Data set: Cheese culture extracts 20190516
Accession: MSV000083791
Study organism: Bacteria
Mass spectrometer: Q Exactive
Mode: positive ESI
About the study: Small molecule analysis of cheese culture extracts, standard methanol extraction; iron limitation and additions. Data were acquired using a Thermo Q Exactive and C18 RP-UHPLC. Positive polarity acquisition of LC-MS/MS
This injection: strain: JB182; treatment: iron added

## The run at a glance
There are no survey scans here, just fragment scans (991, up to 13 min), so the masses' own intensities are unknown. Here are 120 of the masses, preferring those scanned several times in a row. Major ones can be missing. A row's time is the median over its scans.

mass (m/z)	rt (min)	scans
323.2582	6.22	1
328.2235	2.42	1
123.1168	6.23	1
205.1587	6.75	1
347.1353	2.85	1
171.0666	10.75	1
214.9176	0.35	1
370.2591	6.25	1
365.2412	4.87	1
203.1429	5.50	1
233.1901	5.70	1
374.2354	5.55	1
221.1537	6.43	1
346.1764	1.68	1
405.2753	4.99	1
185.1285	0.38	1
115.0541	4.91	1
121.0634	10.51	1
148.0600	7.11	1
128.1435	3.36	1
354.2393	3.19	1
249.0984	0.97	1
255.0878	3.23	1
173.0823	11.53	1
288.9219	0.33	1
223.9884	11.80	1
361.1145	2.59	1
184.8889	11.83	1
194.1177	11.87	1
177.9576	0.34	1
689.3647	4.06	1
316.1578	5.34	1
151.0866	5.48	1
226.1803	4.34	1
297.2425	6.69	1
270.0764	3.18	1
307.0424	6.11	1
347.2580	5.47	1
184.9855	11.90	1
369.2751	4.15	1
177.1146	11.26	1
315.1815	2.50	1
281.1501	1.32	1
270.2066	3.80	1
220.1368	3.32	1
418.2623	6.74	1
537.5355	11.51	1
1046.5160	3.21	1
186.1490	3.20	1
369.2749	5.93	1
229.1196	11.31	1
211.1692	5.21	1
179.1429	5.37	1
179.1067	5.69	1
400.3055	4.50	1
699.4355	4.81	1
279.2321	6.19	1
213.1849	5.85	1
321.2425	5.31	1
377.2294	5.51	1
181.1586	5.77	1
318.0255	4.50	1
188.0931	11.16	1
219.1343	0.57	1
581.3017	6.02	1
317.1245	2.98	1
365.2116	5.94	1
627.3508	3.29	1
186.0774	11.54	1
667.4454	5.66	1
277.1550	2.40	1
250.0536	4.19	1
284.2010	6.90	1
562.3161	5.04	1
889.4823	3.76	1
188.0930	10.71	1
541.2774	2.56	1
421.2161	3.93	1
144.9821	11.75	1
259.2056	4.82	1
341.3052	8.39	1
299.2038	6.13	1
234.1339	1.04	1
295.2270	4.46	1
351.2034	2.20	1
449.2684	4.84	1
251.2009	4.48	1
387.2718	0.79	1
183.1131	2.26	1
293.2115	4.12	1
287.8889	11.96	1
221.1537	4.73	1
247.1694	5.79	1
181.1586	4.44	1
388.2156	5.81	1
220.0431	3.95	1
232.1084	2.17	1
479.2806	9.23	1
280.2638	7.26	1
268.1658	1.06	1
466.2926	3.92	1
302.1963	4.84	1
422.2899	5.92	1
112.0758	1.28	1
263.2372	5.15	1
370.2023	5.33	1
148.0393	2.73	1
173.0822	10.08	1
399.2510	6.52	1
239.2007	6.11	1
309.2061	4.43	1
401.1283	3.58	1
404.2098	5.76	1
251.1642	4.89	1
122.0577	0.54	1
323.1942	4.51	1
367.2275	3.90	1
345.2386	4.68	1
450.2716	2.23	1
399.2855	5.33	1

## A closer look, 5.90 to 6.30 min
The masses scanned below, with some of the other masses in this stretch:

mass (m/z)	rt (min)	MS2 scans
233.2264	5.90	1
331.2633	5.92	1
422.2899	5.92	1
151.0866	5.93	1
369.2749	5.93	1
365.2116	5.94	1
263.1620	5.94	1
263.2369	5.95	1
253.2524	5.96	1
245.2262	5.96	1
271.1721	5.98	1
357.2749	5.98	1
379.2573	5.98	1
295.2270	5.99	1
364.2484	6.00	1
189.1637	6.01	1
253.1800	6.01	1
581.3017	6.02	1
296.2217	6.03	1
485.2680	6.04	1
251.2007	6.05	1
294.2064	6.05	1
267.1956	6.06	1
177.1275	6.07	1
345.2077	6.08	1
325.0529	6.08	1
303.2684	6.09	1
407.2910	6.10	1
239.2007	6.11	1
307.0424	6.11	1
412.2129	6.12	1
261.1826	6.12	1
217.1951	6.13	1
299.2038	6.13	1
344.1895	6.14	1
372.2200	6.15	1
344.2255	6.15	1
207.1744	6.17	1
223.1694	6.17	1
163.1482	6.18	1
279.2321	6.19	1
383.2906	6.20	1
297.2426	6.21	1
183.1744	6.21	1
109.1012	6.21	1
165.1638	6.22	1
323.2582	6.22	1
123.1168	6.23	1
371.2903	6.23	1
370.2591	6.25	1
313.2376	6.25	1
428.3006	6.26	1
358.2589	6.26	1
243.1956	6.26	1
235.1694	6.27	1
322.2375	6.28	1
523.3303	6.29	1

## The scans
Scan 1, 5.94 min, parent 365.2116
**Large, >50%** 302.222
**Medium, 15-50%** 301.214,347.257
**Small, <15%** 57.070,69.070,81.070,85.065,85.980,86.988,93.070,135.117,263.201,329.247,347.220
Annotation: Fragments with one fitting formula: 135.117 C10H15+, 85.065 C5H9O+, 81.070 C6H9+, 69.070 C5H9+, 57.070 C4H9+. No confident formula. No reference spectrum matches.

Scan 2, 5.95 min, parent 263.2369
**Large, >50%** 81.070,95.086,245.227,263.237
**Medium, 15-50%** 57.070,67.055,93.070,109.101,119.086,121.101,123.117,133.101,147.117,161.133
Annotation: Composition C18H31O+; not identified further.
Peak assignments: 57.070: C4H9+; 67.055: C5H7+ loss of C13H24O; 81.070: C6H9+ loss of C12H22O; 93.070: C7H9+ loss of C11H22O; 95.086: C7H11+ loss of C11H20O; 109.101: C8H13+ loss of C10H18O; 119.086: C9H11+ loss of C9H20O; 121.101: C9H13+ loss of C9H18O; 123.117: C9H15+ loss of C9H16O; 133.101: C10H13+ loss of C8H18O; 147.117: C11H15+ loss of C7H16O; 161.133: C12H17+ loss of C6H14O; 245.227: C18H29+ loss of H2O; 263.237: precursor

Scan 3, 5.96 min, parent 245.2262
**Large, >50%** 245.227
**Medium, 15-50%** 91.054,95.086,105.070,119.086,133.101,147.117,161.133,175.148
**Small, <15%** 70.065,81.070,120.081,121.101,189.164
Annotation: Precursor loses C4H8 to 189.164. Fragments with one fitting formula: 161.133 C12H17+, 147.117 C11H15+, 133.101 C10H13+, 121.101 C9H13+, 119.086 C9H11+, 105.070 C8H9+, 95.086 C7H11+, 91.054 C7H7+, 81.070 C6H9+. Often a marker: 91.054 (benzyl or tropylium); isomers are possible. No confident formula. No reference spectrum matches.

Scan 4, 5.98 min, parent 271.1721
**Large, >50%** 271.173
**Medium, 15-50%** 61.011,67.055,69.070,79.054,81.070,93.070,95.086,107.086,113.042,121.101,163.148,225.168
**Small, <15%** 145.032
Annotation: Precursor loses CH2O2 to 225.168. Candidate ion formulas, none certain: C15H27O2S+, score 0.82. Under C15H27O2S+: peaks explained: 225.168 C14H25S+, 163.148 C12H19+, 145.032 C6H9O2S+, 121.101 C9H13+, 113.042 C6H9S+, 107.086 C8H11+, 95.086 C7H11+, 93.070 C7H9+, 81.070 C6H9+, 79.054 C6H7+, 69.070 C5H9+, 67.055 C5H7+, 61.011 C2H5S+. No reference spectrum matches.

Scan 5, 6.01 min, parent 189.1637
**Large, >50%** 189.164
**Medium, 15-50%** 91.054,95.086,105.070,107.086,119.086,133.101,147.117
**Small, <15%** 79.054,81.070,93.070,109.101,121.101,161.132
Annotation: Composition C14H21+; not identified further.
Peak assignments: 79.054: C6H7+ loss of C8H14; 81.070: C6H9+ loss of C8H12; 91.054: C7H7+ loss of C7H14; 93.070: C7H9+ loss of C7H12; 95.086: C7H11+ loss of C7H10; 105.070: C8H9+ loss of C6H12; 107.086: C8H11+ loss of C6H10; 109.101: C8H13+ loss of C6H8; 119.086: C9H11+ loss of C5H10; 121.101: C9H13+ loss of C5H8; 133.101: C10H13+ loss of C4H8; 147.117: C11H15+ loss of C3H6; 161.132: C12H17+ loss of C2H4; 189.164: precursor

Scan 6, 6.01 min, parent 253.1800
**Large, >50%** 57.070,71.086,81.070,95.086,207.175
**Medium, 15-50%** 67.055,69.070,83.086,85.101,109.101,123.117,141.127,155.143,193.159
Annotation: Composition C15H25O3+; not identified further.
Peak assignments: 57.070: C4H9+ loss of C11H16O3; 67.055: C5H7+ loss of C10H18O3; 69.070: C5H9+ loss of C10H16O3; 71.086: C5H11+ loss of C10H14O3; 81.070: C6H9+ loss of C9H16O3; 83.086: C6H11+ loss of C9H14O3; 85.101: C6H13+ loss of C9H12O3; 95.086: C7H11+ loss of C8H14O3; 109.101: C8H13+ loss of C7H12O3; 123.117: C9H15+ loss of C6H10O3; 141.127: C9H17O+ loss of C6H8O2; 155.143: C10H19O+ loss of C5H6O2; 193.159: C13H21O+ loss of C2H4O2; 207.175: C14H23O+ loss of CH2O2

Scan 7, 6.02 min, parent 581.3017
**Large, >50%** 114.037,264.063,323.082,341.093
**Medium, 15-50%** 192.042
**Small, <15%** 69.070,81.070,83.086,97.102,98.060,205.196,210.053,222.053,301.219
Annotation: Fragments with one fitting formula: 98.060 C5H8NO+, 97.102 C7H13+, 83.086 C6H11+, 81.070 C6H9+, 69.070 C5H9+. No confident formula. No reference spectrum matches.

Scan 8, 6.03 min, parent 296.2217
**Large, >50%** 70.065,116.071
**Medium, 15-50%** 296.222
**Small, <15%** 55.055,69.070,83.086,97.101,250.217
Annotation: Composition C17H30NO3+; not identified further.
Peak assignments: 70.065: C4H8N+; 97.101: C7H13+ loss of C10H17NO3; 116.071: C5H10NO2+ loss of C12H20O; 296.222: precursor

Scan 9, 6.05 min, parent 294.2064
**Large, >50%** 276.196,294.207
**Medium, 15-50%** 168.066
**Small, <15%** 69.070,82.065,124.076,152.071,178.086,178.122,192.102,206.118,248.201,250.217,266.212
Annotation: C17H28NO3+; most likely C17H27NO3 as [M+H]+. No structure assigned.
Peak assignments: 124.076: C7H10NO+ loss of C10H18O2; 168.066: C8H10NO3+ loss of C9H18; 192.102: C11H14NO2+ loss of C6H14O; 248.201: C16H26NO+ loss of CH2O2; 250.217: C16H28NO+ loss of CO2; 276.196: C17H26NO2+ loss of H2O; 294.207: precursor

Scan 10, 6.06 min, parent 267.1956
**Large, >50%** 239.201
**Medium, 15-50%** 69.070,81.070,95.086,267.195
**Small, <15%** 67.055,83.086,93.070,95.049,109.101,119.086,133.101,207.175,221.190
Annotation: Composition C16H27O3+; not identified further.
Peak assignments: 67.055: C5H7+; 69.070: C5H9+ loss of C11H18O3; 81.070: C6H9+ loss of C10H18O3; 83.086: C6H11+ loss of C10H16O3; 93.070: C7H9+ loss of C9H18O3; 95.049: C6H7O+ loss of C10H20O2; 95.086: C7H11+ loss of C9H16O3; 109.101: C8H13+ loss of C8H14O3; 119.086: C9H11+ loss of C7H16O3; 133.101: C10H13+ loss of C6H14O3; 207.175: C14H23O+ loss of C2H4O2; 221.190: C15H25O+ loss of CH2O2; 239.201: C15H27O2+ loss of CO; 267.195: precursor

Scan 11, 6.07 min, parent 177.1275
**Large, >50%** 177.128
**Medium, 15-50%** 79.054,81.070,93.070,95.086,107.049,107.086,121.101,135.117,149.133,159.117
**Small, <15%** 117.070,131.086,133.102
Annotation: Composition C12H17O+; not identified further.
Peak assignments: 79.054: C6H7+ loss of C6H10O; 81.070: C6H9+ loss of C6H8O; 93.070: C7H9+ loss of C5H8O; 95.086: C7H11+ loss of C5H6O; 107.049: C7H7O+ loss of C5H10; 107.086: C8H11+ loss of C4H6O; 117.070: C9H9+ loss of C3H8O; 121.101: C9H13+ loss of C3H4O; 131.086: C10H11+ loss of C2H6O; 133.102: C10H13+ loss of C2H4O; 135.117: C10H15+ loss of C2H2O; 149.133: C11H17+ loss of CO; 159.117: C12H15+ loss of H2O; 177.128: precursor

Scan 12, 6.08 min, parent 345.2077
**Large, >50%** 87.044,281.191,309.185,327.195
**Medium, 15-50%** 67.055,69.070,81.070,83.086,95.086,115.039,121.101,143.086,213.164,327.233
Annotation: Precursor loses CH2O2 + H2O to 281.191. Fragments with one fitting formula: 143.086 C11H11+, 121.101 C9H13+, 115.039 C5H7O3+, 95.086 C7H11+, 87.044 C4H7O2+, 83.086 C6H11+, 81.070 C6H9+, 69.070 C5H9+, 67.055 C5H7+. No confident formula. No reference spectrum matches.

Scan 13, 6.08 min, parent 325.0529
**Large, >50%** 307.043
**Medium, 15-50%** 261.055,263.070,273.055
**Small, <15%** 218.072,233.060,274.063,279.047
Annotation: Ion formula probably C18H13O4S+.
Peak assignments: 261.055: C17H9O3+ loss of CH4OS; 263.070: C17H11O3+ loss of CH2OS; 274.063: C18H10O3+•; 307.043: C18H11O3S+ loss of H2O

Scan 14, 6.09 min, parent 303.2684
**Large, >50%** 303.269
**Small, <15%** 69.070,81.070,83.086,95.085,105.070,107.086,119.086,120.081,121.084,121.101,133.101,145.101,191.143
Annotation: Fragments with one fitting formula: 145.101 C11H13+, 133.101 C10H13+, 121.101 C9H13+, 119.086 C9H11+, 107.086 C8H11+, 105.070 C8H9+, 95.085 C7H11+, 83.086 C6H11+, 81.070 C6H9+, 69.070 C5H9+. No confident formula. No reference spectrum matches.

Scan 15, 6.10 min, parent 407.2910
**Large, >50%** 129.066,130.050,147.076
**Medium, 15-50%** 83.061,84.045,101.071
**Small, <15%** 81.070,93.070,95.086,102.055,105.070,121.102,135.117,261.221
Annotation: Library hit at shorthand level: FA 18:3 amide of glutamine | C23H38N2O4 | [M+H]+.
Peak assignments: 81.070: C6H9+; 83.061: C4H7N2+; 84.045: C4H6NO+; 93.070: C7H9+; 95.086: C7H11+; 101.071: C4H9N2O+; 102.055: C4H8NO2+; 105.070: C8H9+; 121.102: C9H13+; 129.066: C5H9N2O2+; 130.050: C5H8NO3+; 135.117: C10H15+; 147.076: C5H11N2O3+; 261.221: C18H29O+ loss of C5H10N2O3

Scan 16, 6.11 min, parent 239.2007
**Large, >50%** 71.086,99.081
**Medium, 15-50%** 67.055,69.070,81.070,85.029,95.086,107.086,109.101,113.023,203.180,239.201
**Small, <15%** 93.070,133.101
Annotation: Composition C15H27O2+; not identified further.
Peak assignments: 67.055: C5H7+ loss of C10H20O2; 69.070: C5H9+ loss of C10H18O2; 71.086: C5H11+ loss of C10H16O2; 81.070: C6H9+ loss of C9H18O2; 85.029: C4H5O2+ loss of C11H22; 93.070: C7H9+ loss of C8H18O2; 95.086: C7H11+ loss of C8H16O2; 99.081: C6H11O+ loss of C9H16O; 107.086: C8H11+ loss of C7H16O2; 109.101: C8H13+ loss of C7H14O2; 203.180: C15H23+ loss of 2 H2O; 239.201: precursor

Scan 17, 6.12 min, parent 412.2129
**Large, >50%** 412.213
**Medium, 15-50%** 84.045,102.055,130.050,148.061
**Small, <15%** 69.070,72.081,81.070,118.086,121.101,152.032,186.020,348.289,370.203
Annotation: Ion formula probably C19H35NNaO5S+. This ion alone may not settle the call.
Peak assignments: 69.070: C5H9+; 72.081: C4H10N+; 81.070: C6H9+; 84.045: C4H6NO+; 102.055: C4H8NO2+; 118.086: C5H12NO2+; 121.101: C9H13+; 130.050: C5H8NO3+; 148.061: C5H10NO4+; 152.032: C5H7NNaO3+; 186.020: C5H9NNaO3S+; 370.203: C17H33NNaO4S+ loss of C2H2O; 412.213: precursor

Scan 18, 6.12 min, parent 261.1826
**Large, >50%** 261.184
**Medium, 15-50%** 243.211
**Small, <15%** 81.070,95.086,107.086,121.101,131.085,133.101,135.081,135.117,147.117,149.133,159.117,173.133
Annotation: C15H26NaO2+; most likely C15H26O2 as [M+Na]+. No structure assigned. This ion alone may not settle the call.
Peak assignments: 81.070: C6H9+ loss of C9H17NaO2; 95.086: C7H11+ loss of C8H15NaO2; 107.086: C8H11+ loss of C7H15NaO2; 121.101: C9H13+ loss of C6H13NaO2; 131.085: C10H11+; 133.101: C10H13+; 135.081: C9H11O+; 135.117: C10H15+ loss of C5H11NaO2; 147.117: C11H15+; 149.133: C11H17+ loss of C4H9NaO2; 159.117: C12H15+; 173.133: C13H17+; 261.184: precursor

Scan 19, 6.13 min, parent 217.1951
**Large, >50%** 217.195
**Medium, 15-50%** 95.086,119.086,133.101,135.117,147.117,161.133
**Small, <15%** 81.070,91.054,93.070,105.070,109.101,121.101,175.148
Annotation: Composition C16H25+; not identified further.
Peak assignments: 81.070: C6H9+ loss of C10H16; 91.054: C7H7+ loss of C9H18; 93.070: C7H9+ loss of C9H16; 95.086: C7H11+ loss of C9H14; 105.070: C8H9+ loss of C8H16; 109.101: C8H13+ loss of C8H12; 119.086: C9H11+ loss of C7H14; 121.101: C9H13+ loss of C7H12; 133.101: C10H13+ loss of C6H12; 135.117: C10H15+ loss of C6H10; 147.117: C11H15+ loss of C5H10; 161.133: C12H17+ loss of C4H8; 175.148: C13H19+ loss of C3H6; 217.195: precursor

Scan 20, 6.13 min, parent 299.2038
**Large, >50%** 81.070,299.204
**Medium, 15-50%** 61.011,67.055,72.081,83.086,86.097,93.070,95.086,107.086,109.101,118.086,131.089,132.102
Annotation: Fragments with one fitting formula: 132.102 C6H14NO2+, 118.086 C5H12NO2+, 109.101 C8H13+, 107.086 C8H11+, 95.086 C7H11+, 93.070 C7H9+, 86.097 C5H12N+, 83.086 C6H11+, 81.070 C6H9+, 72.081 C4H10N+, 67.055 C5H7+. Often a marker: 86.097 (leucine or isoleucine immonium); isomers are possible. No confident formula. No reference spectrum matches.

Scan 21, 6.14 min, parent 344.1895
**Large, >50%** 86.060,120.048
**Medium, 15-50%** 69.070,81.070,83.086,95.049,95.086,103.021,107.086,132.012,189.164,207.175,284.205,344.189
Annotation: Ion formula probably C17H30NO4S+.
Peak assignments: 69.070: C5H9+; 81.070: C6H9+; 83.086: C6H11+; 86.060: C4H8NO+; 95.049: C6H7O+; 95.086: C7H11+; 103.021: C4H7OS+; 107.086: C8H11+; 120.048: C4H10NOS+; 132.012: C4H6NO2S+; 189.164: C14H21+ loss of C3H9NO4S; 207.175: C14H23O+ loss of C3H7NO3S; 344.189: precursor

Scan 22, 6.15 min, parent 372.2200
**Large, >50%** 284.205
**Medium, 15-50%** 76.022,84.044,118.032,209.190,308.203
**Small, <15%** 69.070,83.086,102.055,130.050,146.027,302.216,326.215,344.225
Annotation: Ion formula probably C19H34NO4S+.
Peak assignments: 69.070: C5H9+; 76.022: C2H6NS+; 83.086: C6H11+; 84.044: C4H6NO+; 102.055: C4H8NO2+; 118.032: C4H8NOS+; 130.050: C5H8NO3+; 146.027: C5H8NO2S+; 209.190: C14H25O+ loss of C5H9NO3S; 284.205: C16H30NOS+ loss of C3H4O3; 326.215: C18H32NO2S+ loss of CH2O2; 344.225: C18H34NO3S+ loss of CO

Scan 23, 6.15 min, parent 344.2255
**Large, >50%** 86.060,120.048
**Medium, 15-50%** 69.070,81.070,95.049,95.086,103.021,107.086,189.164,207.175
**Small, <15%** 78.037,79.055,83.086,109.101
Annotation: C18H34NO3S+; most likely C18H33NO3S as [M+H]+. No structure assigned.
Peak assignments: 69.070: C5H9+; 78.037: C2H8NS+; 79.055: C6H7+; 81.070: C6H9+; 83.086: C6H11+; 86.060: C4H8NO+; 95.049: C6H7O+; 95.086: C7H11+; 103.021: C4H7OS+; 107.086: C8H11+; 109.101: C8H13+; 120.048: C4H10NOS+; 189.164: C14H21+; 207.175: C14H23O+ loss of C4H11NO2S

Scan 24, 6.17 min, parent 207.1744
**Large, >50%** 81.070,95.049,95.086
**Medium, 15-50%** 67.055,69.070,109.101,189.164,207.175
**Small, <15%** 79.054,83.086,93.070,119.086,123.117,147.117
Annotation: Composition C14H23O+; not identified further.
Peak assignments: 67.055: C5H7+ loss of C9H16O; 69.070: C5H9+ loss of C9H14O; 79.054: C6H7+ loss of C8H16O; 81.070: C6H9+ loss of C8H14O; 83.086: C6H11+ loss of C8H12O; 93.070: C7H9+ loss of C7H14O; 95.049: C6H7O+ loss of C8H16; 95.086: C7H11+ loss of C7H12O; 109.101: C8H13+ loss of C6H10O; 119.086: C9H11+ loss of C5H12O; 123.117: C9H15+ loss of C5H8O; 147.117: C11H15+ loss of C3H8O; 189.164: C14H21+ loss of H2O; 207.175: precursor

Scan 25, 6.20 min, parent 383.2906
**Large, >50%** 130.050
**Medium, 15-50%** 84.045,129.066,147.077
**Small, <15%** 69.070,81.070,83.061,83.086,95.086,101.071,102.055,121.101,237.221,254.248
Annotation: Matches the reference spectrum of FA 16:1 amide of glutamine: C21H38N2O4, ion [M+H]+.
Peak assignments: 81.070: C6H9+; 83.061: C4H7N2+; 83.086: C6H11+; 84.045: C4H6NO+; 95.086: C7H11+; 101.071: C4H9N2O+; 102.055: C4H8NO2+; 121.101: C9H13+; 129.066: C5H9N2O2+; 130.050: C5H8NO3+; 147.077: C5H11N2O3+; 237.221: C16H29O+ loss of C5H10N2O3; 254.248: C16H32NO+ loss of C5H7NO3

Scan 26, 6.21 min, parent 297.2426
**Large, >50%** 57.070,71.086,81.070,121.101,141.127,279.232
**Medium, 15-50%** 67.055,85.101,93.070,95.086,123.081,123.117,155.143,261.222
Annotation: Composition C18H33O3+; not identified further.
Peak assignments: 57.070: C4H9+; 67.055: C5H7+; 71.086: C5H11+; 81.070: C6H9+; 85.101: C6H13+; 93.070: C7H9+; 95.086: C7H11+; 121.101: C9H13+ loss of C9H20O3; 123.081: C8H11O+ loss of C10H22O2; 123.117: C9H15+ loss of C9H18O3; 141.127: C9H17O+ loss of C9H16O2; 155.143: C10H19O+ loss of C8H14O2; 261.222: C18H29O+ loss of 2 H2O; 279.232: C18H31O2+ loss of H2O

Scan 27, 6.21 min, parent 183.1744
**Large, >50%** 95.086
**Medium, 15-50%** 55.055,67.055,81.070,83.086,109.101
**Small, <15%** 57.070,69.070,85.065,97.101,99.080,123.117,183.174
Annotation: Composition C12H23O+; not identified further.
Peak assignments: 55.055: C4H7+ loss of C8H16O; 67.055: C5H7+ loss of C7H16O; 69.070: C5H9+ loss of C7H14O; 81.070: C6H9+ loss of C6H14O; 83.086: C6H11+ loss of C6H12O; 85.065: C5H9O+ loss of C7H14; 95.086: C7H11+ loss of C5H12O; 97.101: C7H13+ loss of C5H10O; 109.101: C8H13+ loss of C4H10O; 123.117: C9H15+ loss of C3H8O; 183.174: precursor

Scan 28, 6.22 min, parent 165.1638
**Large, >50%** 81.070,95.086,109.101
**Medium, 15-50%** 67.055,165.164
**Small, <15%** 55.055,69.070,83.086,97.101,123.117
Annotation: Composition C12H21+; not identified further.
Peak assignments: 55.055: C4H7+ loss of C8H14; 67.055: C5H7+ loss of C7H14; 69.070: C5H9+ loss of C7H12; 81.070: C6H9+ loss of C6H12; 83.086: C6H11+ loss of C6H10; 95.086: C7H11+ loss of C5H10; 109.101: C8H13+ loss of C4H8; 123.117: C9H15+ loss of C3H6; 165.164: precursor

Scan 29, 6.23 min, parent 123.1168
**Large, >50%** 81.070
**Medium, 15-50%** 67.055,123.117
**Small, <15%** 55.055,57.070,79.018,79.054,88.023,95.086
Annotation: Composition C9H15+; not identified further.
Peak assignments: 67.055: C5H7+ loss of C4H8; 79.054: C6H7+ loss of C3H8; 81.070: C6H9+ loss of C3H6; 95.086: C7H11+ loss of C2H4; 123.117: precursor

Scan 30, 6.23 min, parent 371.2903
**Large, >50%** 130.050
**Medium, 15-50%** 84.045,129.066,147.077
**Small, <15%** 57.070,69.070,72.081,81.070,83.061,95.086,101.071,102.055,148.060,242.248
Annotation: C20H39N2O4+; most likely C20H38N2O4 as [M+H]+. No structure assigned. Class: Carboxylic acids and derivatives.
Peak assignments: 72.081: C4H10N+; 83.061: C4H7N2+; 84.045: C4H6NO+; 95.086: C7H11+; 101.071: C4H9N2O+; 102.055: C4H8NO2+; 129.066: C5H9N2O2+; 130.050: C5H8NO3+; 147.077: C5H11N2O3+; 148.060: C5H10NO4+; 242.248: C15H32NO+ loss of C5H7NO3
Possible structures for C20H38N2O4 [M+H]+ (probability): 5-amino-5-oxo-2-(pentadecanoylamino)pentanoic acid, CCCCCCCCCCCCCCC(=O)NC(CCC(N)=O)C(=O)O (in silico) (9%); not listed (91%)

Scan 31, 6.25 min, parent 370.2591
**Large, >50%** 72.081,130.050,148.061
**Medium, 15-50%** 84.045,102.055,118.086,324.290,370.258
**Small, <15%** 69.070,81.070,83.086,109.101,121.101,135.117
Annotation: C20H36NO5+; most likely C20H35NO5 as [M+H]+. No structure assigned. Class: Carboxylic acids and derivatives.
Peak assignments: 69.070: C5H9+; 72.081: C4H10N+; 81.070: C6H9+; 83.086: C6H11+; 84.045: C4H6NO+; 102.055: C4H8NO2+; 109.101: C8H13+; 118.086: C5H12NO2+; 121.101: C9H13+; 130.050: C5H8NO3+; 135.117: C10H15+; 148.061: C5H10NO4+; 370.258: precursor

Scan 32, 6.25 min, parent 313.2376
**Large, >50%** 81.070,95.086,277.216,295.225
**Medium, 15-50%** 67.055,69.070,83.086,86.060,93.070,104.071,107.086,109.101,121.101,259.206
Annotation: Composition C18H33O4+; not identified further.
Peak assignments: 67.055: C5H7+; 69.070: C5H9+; 81.070: C6H9+; 83.086: C6H11+; 93.070: C7H9+; 95.086: C7H11+; 107.086: C8H11+; 109.101: C8H13+; 121.101: C9H13+ loss of C9H20O4; 259.206: C18H27O+ loss of 3 H2O; 277.216: C18H29O2+ loss of 2 H2O

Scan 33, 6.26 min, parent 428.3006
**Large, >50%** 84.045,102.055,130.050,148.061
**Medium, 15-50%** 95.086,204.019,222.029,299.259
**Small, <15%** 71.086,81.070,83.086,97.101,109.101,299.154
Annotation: C23H42NO6+; most likely C23H41NO6 as [M+H]+. No structure assigned.
Peak assignments: 71.086: C5H11+; 81.070: C6H9+; 83.086: C6H11+; 84.045: C4H6NO+; 95.086: C7H11+; 97.101: C7H13+; 102.055: C4H8NO2+; 109.101: C8H13+; 130.050: C5H8NO3+; 148.061: C5H10NO4+; 299.259: C18H35O3+ loss of C5H7NO3

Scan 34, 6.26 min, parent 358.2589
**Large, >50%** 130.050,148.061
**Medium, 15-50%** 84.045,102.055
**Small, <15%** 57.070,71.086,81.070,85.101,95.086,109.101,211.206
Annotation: C19H35NO5, [M+H]+, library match (level 2). SMILES C(CCCCCCCCCCC)CC(=O)NC(CCC(=O)O)C(=O)O Chain isomers are possible.
Peak assignments: 81.070: C6H9+; 84.045: C4H6NO+; 85.101: C6H13+; 95.086: C7H11+; 102.055: C4H8NO2+; 109.101: C8H13+; 130.050: C5H8NO3+; 148.061: C5H10NO4+; 211.206: C14H27O+ loss of C5H9NO4

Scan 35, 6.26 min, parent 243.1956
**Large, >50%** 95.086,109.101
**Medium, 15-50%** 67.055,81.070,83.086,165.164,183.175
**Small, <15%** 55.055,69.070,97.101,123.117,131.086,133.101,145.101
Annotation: Composition C14H27O3+; not identified further.
Peak assignments: 55.055: C4H7+ loss of C10H20O3; 67.055: C5H7+ loss of C9H20O3; 69.070: C5H9+ loss of C9H18O3; 81.070: C6H9+ loss of C8H18O3; 83.086: C6H11+ loss of C8H16O3; 95.086: C7H11+ loss of C7H16O3; 97.101: C7H13+ loss of C7H14O3; 109.101: C8H13+ loss of C6H14O3; 123.117: C9H15+ loss of C5H12O3; 131.086: C10H11+; 133.101: C10H13+; 145.101: C11H13+; 165.164: C12H21+ loss of C2H6O3; 183.175: C12H23O+ loss of C2H4O2
Possible structures for C14H26O3 [M+H]+ (probability): [(Z)-12-hydroxydodec-9-enyl] acetate, CC(=O)OCCCCCCCCC=CCCO (15%); not listed (85%)

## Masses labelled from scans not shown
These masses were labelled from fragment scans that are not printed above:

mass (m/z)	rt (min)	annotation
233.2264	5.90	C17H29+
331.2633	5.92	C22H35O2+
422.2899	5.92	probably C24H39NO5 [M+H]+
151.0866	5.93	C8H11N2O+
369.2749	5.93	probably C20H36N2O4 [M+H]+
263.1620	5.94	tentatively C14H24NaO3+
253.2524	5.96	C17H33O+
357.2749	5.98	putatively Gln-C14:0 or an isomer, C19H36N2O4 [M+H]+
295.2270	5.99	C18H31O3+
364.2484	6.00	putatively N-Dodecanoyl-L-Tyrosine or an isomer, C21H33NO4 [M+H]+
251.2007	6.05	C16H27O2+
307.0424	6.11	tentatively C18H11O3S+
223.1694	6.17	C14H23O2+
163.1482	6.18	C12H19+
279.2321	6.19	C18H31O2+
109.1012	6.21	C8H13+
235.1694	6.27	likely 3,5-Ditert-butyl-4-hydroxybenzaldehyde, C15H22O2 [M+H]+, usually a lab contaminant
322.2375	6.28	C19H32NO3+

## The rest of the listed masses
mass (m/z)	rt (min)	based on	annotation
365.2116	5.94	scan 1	not assigned
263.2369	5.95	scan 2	C18H31O+
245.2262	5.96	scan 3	not assigned
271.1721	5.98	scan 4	not assigned
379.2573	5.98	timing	probably [M+Na]+ of the molecule that gives 357.2749 (putatively Gln-C14:0 or an isomer)
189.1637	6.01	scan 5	C14H21+, in a PEG-type series, so probably a contaminant
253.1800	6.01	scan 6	C15H25O3+
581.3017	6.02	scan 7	not assigned
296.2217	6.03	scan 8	C17H30NO3+
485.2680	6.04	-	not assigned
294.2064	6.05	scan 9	probably C17H27NO3 [M+H]+
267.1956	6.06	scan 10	C16H27O3+
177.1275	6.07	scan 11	C12H17O+
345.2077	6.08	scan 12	not assigned
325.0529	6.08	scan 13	tentatively C18H13O4S+
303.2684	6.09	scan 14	not assigned
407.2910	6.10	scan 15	putatively FA 18:3 amide of glutamine, C23H38N2O4 [M+H]+
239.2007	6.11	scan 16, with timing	probably [M+H]+ of the molecule that gives 261.1826 (C15H26O2)
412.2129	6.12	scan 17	tentatively C19H35NNaO5S+
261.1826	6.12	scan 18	probably C15H26O2 [M+Na]+
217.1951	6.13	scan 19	C16H25+
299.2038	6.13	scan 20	not assigned
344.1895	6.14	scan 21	tentatively C17H30NO4S+
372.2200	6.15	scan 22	tentatively C19H34NO4S+
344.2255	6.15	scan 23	probably C18H33NO3S [M+H]+
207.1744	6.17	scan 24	C14H23O+
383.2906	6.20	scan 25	putatively FA 16:1 amide of glutamine, C21H38N2O4 [M+H]+
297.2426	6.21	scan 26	C18H33O3+
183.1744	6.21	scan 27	C12H23O+
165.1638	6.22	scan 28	C12H21+
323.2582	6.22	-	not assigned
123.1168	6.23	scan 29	C9H15+
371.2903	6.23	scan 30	probably C20H38N2O4 [M+H]+
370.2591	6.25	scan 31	probably C20H35NO5 [M+H]+
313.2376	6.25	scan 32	C18H33O4+
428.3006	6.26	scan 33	probably C23H41NO6 [M+H]+
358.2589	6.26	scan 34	putatively CCCCCCCCCCCCCC(=O)NC(CCC(=O)O)C(=O)O or an isomer, C19H35NO5 [M+H]+
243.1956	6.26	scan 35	C14H27O3+
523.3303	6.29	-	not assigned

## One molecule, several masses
- At 5.98 min, 2 masses probably come from one molecule, putatively Gln-C14:0 or an isomer (C19H36N2O4): 357.2749 [M+H]+ and 379.2573 [M+Na]+.
- At 6.12 min, 2 masses probably come from one molecule, C15H26O2: 261.1826 [M+Na]+ and 239.2007 [M+H]+.